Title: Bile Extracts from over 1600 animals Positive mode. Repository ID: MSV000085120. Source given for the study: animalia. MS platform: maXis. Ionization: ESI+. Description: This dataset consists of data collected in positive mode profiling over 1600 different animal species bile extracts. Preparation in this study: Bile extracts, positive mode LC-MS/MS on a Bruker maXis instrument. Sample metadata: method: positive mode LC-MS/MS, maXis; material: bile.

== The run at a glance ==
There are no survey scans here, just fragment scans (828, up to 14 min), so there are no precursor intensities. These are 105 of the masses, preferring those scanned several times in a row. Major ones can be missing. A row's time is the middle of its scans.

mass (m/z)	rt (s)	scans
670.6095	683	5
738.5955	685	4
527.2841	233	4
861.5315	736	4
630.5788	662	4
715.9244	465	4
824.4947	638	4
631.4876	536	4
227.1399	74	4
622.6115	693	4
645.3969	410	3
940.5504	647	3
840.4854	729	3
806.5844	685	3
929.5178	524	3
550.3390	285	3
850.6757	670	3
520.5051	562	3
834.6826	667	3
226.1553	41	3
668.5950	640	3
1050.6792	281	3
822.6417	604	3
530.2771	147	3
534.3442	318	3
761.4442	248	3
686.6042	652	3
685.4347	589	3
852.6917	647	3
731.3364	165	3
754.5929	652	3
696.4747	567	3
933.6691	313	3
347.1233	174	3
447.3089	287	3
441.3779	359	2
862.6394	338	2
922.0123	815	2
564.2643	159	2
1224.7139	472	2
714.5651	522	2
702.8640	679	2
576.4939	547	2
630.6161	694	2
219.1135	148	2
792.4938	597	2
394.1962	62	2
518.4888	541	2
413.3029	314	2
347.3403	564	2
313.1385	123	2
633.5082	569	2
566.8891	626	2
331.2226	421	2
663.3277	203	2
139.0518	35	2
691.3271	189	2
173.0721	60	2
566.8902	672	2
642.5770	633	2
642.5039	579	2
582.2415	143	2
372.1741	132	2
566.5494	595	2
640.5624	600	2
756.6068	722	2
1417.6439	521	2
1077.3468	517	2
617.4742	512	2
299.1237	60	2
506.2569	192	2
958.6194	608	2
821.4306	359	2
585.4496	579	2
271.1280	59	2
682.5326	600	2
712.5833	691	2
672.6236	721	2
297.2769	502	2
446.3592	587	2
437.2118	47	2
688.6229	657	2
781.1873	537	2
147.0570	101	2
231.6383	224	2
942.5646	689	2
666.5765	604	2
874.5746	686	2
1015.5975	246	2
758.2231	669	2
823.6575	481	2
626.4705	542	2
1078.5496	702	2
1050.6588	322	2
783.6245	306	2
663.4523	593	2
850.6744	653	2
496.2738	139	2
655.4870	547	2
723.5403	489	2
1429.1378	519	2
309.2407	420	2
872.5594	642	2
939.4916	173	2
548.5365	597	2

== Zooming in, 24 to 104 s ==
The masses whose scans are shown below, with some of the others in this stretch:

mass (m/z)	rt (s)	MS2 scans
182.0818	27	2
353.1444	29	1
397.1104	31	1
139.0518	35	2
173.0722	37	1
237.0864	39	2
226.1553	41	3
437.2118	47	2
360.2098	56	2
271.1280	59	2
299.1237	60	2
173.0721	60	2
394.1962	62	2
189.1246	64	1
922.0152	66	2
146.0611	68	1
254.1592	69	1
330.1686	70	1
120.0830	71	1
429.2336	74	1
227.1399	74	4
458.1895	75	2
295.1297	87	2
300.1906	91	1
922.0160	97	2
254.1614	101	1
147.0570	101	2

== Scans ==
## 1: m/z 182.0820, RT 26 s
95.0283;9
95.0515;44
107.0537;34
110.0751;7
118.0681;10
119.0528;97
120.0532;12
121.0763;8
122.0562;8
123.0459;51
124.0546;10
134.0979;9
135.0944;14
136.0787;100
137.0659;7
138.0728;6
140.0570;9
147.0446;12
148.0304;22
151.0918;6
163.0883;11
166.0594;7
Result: The ion is C9H12NO3+. This scan alone may not settle the call. Some main peaks are unassigned, so the spectrum may be mixed.

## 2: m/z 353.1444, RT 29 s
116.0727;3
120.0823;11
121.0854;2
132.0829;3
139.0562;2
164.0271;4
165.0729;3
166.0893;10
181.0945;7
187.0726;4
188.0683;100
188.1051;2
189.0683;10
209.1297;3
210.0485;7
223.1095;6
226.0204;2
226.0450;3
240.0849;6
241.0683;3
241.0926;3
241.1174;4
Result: Best ion formula, uncertain: C18H22N2NaO4+.
Peak formulas, by exact mass: 120.0823: C8H10N+ | 181.0945: C7H14N2NaO2+ | 188.0683: C9H11NNaO2+

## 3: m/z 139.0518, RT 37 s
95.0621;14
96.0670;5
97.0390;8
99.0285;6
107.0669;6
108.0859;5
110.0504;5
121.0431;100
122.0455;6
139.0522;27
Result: Neutral losses: H2O to 121.0431, CO2 to 95.0621. Candidate ion formulas, none certain: C4H12O3P+ 0.77. Top candidate: [M+H]+ of C4H11O3P.

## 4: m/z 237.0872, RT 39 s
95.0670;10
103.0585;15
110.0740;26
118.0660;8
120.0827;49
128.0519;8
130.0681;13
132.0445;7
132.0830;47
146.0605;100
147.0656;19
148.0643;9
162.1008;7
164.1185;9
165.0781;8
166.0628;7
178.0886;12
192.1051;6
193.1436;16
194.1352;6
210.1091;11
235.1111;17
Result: Best ion formula, uncertain: C11H13N2O4+.
Peak formulas, by exact mass: 118.0660: C8H8N+ | 120.0827: C8H10N+ | 132.0445: C8H6NO+ | 132.0830: C9H10N+ | 146.0605: C9H8NO+ (C2H5NO3 lost) | 178.0886: C10H12NO2+ (CHNO2 lost)

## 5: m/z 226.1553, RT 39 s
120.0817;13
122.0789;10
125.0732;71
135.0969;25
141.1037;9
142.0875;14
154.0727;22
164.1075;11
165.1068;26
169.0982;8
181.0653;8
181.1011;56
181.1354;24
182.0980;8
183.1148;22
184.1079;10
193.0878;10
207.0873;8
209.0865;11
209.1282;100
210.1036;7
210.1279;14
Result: Neutral losses: CH3NO to 181.1354. By mass alone: 125.0732 C6H9N2O+.

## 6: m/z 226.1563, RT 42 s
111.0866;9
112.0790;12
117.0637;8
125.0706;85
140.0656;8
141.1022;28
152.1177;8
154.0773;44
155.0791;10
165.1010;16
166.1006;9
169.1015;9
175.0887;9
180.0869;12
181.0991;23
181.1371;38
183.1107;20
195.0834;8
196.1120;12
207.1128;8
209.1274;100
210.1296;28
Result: Neutral losses: CH3NO to 181.1371, C2H7N to 181.0991.

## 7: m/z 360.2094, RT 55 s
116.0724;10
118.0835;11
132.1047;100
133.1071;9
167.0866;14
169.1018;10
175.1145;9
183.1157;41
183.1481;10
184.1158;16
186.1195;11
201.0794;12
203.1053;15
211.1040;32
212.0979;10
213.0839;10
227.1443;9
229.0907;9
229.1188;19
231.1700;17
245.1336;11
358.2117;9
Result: Best ion formula, uncertain: C16H30N3O6+. This scan alone may not settle the call.

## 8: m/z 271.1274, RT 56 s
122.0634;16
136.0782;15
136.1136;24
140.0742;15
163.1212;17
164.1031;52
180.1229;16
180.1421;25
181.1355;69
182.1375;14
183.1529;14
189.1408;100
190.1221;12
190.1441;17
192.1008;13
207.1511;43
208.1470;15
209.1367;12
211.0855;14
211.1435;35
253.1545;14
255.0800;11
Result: By mass alone: 136.1136 C9H14N+. Candidate ion formulas, none certain: C12H19N2O5+ 0.18.

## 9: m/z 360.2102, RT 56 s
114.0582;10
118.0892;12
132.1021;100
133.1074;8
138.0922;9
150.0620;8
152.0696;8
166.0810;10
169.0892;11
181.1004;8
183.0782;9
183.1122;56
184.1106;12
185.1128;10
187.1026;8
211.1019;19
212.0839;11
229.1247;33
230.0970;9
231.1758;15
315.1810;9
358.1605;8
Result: Best ion formula, uncertain: C16H30N3O6+. This scan alone may not settle the call.
Peak formulas, by exact mass: 132.1021: C6H14NO2+ | 138.0922: C8H12NO+ | 152.0696: C8H10NO2+ | 166.0810: C4H12N3O4+ | 181.1004: C14H13+ | 183.0782: C8H11N2O3+ | 183.1122: C9H15N2O2+ | 229.1247: C15H17O2+
Possible structures for C16H29N3O6 [M+H]+ (probability): Ile-Val-Glu, CCC(C)C(N)C(=O)NC(C(=O)NC(CCC(=O)O)C(=O)O)C(C)C (9%) | Leu-Val-Glu, CC(C)CC(N)C(=O)NC(C(=O)NC(CCC(=O)O)C(=O)O)C(C)C (7%) | other (84%)

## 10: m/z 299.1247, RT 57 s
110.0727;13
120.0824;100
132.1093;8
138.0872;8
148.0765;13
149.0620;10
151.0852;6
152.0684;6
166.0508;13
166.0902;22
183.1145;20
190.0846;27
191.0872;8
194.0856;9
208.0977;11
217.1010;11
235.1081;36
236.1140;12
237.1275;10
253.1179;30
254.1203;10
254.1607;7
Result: Best ion formula, uncertain: C13H19N2O6+. Another ion of the same compound would help confirm this.
Peak formulas, by exact mass: 120.0824: C8H10N+ | 148.0765: C9H10NO+ | 149.0620: C9H9O2+ | 166.0508: C8H8NO3+ | 183.1145: C9H15N2O2+ | 208.0977: C11H14NO3+ (C2H5NO3 lost) | 235.1081: C12H15N2O3+ (CH2O2 + H2O lost) | 253.1179: C12H17N2O4+ (CH2O2 lost)

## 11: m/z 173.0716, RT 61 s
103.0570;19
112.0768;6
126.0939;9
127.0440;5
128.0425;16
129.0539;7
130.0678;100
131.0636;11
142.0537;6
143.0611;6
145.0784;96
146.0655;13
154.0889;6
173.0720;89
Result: Neutral losses: CO to 145.0784, HNCO to 130.0678.

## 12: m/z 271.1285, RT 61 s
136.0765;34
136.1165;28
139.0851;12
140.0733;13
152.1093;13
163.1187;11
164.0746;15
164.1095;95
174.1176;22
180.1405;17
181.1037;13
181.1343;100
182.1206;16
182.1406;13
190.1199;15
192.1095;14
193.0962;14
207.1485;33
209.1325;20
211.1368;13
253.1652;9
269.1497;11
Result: By mass alone: 152.1093 C9H14NO+. Candidate ion formulas, none certain: C12H19N2O5+ 0.26.

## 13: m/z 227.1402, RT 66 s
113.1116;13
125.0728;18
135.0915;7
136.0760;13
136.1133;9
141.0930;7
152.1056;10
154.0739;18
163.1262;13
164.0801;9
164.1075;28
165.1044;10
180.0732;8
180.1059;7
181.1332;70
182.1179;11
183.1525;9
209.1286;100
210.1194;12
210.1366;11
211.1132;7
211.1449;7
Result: Best ion formula, uncertain: C11H19N2O3+.
Peak formulas, by exact mass: 125.0728: C6H9N2O+ | 135.0915: C8H11N2+ (C3H8O3 lost) | 136.0760: C8H10NO+ (C3H9NO2 lost) | 136.1133: C9H14N+ (C2H5NO3 lost) | 141.0930: C8H13O2+ (C3H6N2O lost) | 164.1075: C10H14NO+ (CH5NO2 lost) | 165.1044: C9H13N2O+ (C2H6O2 lost) | 181.1332: C10H17N2O+ (CH2O2 lost) | 182.1179: C10H16NO2+ (CH3NO lost) | 209.1286: C11H17N2O2+ (H2O lost)

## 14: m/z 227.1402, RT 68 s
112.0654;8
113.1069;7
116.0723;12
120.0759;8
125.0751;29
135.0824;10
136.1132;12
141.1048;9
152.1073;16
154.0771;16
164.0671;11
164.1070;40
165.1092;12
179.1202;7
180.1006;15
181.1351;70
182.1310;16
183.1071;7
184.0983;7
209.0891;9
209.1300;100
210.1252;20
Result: Best ion formula, uncertain: C11H19N2O3+.
Peak formulas, by exact mass: 113.1069: C6H13N2+ | 116.0723: C5H10NO2+ | 135.0824: C9H11O+ (C2H8N2O2 lost) | 136.1132: C9H14N+ (C2H5NO3 lost) | 152.1073: C9H14NO+ (C2H5NO2 lost) | 164.1070: C10H14NO+ (CH5NO2 lost) | 179.1202: C10H15N2O+ (CH4O2 lost) | 180.1006: C10H14NO2+ (CH5NO lost) | 181.1351: C10H17N2O+ (CH2O2 lost) | 184.0983: C9H14NO3+ (C2H5N lost) | 209.1300: C11H17N2O2+ (H2O lost)

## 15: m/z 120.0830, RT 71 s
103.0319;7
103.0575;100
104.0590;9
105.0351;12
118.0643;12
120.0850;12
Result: Neutral losses: NH3 to 103.0575. Candidate ion formulas, none certain: C5H14NS+ 0.46.

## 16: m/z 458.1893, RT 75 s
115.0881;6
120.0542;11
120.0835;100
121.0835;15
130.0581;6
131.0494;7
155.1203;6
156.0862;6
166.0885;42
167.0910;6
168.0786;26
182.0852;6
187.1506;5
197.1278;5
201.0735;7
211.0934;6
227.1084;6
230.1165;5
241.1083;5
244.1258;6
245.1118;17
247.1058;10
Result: By mass alone: 155.1203 C8H15N2O+, 115.0881 C5H11N2O+.

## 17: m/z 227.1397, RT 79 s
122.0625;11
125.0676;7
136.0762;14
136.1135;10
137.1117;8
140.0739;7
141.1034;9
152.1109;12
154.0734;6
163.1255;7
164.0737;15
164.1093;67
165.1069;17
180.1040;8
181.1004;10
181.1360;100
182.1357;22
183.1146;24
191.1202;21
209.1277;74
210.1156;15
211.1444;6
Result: Best ion formula, uncertain: C11H19N2O3+.
Peak formulas, by exact mass: 136.0762: C8H10NO+ (C3H9NO2 lost) | 136.1135: C9H14N+ (C2H5NO3 lost) | 141.1034: C7H13N2O+ (C4H6O2 lost) | 164.1093: C10H14NO+ (CH5NO2 lost) | 180.1040: C10H14NO2+ (CH5NO lost) | 181.1360: C10H17N2O+ (CH2O2 lost) | 183.1146: C9H15N2O2+ (C2H4O lost) | 191.1202: C11H15N2O+ (2 H2O lost) | 209.1277: C11H17N2O2+ (H2O lost) | 210.1156: C11H16NO3+ (NH3 lost)

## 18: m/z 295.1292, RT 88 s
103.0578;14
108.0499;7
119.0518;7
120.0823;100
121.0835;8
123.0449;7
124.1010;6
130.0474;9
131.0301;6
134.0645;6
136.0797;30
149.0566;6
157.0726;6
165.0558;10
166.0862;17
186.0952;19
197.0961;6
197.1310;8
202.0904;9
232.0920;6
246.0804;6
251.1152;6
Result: C14H19N2O5+; most likely C14H18N2O5 as [M+H]+. No structure assigned. Class: Carboxylic acids and derivatives.
Peak formulas, by exact mass: 120.0823: C8H10N+ | 123.0449: C7H7O2+ | 149.0566: C4H9N2O4+ | 165.0558: C9H9O3+ | 166.0862: C9H12NO2+ | 197.1310: C10H17N2O2+ (C4H2O3 lost)
Possible structures for C14H18N2O5 [M+H]+ (probability): Glutamylphenylalanine, NC(CCC(=O)NC(Cc1ccccc1)C(=O)O)C(=O)O (38%) | COC(=O)NCCC(=O)NC(Cc1ccccc1)C(=O)O (3%) | other (59%)

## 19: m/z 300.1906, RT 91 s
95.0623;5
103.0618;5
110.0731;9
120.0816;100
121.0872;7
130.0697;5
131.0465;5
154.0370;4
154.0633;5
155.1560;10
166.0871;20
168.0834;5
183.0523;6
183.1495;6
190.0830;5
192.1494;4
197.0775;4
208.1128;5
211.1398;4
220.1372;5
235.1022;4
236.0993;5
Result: By mass alone: 155.1560 C9H19N2+. Candidate ion formulas, none certain: C14H26N3O4+ 0.21.

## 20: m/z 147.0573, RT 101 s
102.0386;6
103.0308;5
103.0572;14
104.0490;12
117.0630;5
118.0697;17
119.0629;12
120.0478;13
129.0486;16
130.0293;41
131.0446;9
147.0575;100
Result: Neutral losses: H2O to 129.0486, HCN to 120.0478, CO to 119.0629.

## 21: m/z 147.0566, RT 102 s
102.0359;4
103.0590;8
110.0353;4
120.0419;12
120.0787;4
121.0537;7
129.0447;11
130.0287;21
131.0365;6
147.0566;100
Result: C8H7N2O+; most likely C8H6N2O as [M+H]+. No structure assigned.
Peak formulas, by exact mass: 102.0359: C7H4N+ (CH3NO lost) | 129.0447: C8H5N2+ (H2O lost) | 147.0566: C8H7N2O+ (precursor)
Possible structures for C8H6N2O [M+H]+ (probability): 4-quinazolinol, Oc1ncnc2ccccc12 (12%) | 3,1-benzoxazin-4-imine, N=c1ocnc2ccccc12 (4%) | other (84%)

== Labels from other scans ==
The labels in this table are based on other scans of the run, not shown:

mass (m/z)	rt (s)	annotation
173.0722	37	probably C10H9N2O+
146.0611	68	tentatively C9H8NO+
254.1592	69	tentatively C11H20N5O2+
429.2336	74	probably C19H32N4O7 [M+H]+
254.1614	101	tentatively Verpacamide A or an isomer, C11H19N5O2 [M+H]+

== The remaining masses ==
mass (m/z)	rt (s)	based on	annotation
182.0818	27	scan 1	probably C9H12NO3+ (the spectrum may be mixed)
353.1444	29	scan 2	tentatively C18H22N2NaO4+
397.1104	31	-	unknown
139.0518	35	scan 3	unknown
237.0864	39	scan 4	tentatively C11H13N2O4+
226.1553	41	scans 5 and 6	unknown
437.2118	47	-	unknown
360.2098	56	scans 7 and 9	tentatively C16H30N3O6+
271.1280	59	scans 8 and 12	unknown
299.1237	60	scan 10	tentatively C13H19N2O6+
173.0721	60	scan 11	unknown
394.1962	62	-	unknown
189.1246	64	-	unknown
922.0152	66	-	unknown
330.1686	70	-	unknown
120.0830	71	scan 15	unknown
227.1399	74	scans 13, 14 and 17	tentatively C11H19N2O3+
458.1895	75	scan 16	unknown
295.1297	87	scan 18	probably C14H18N2O5 [M+H]+
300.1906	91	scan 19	unknown
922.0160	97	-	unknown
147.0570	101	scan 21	probably C8H6N2O [M+H]+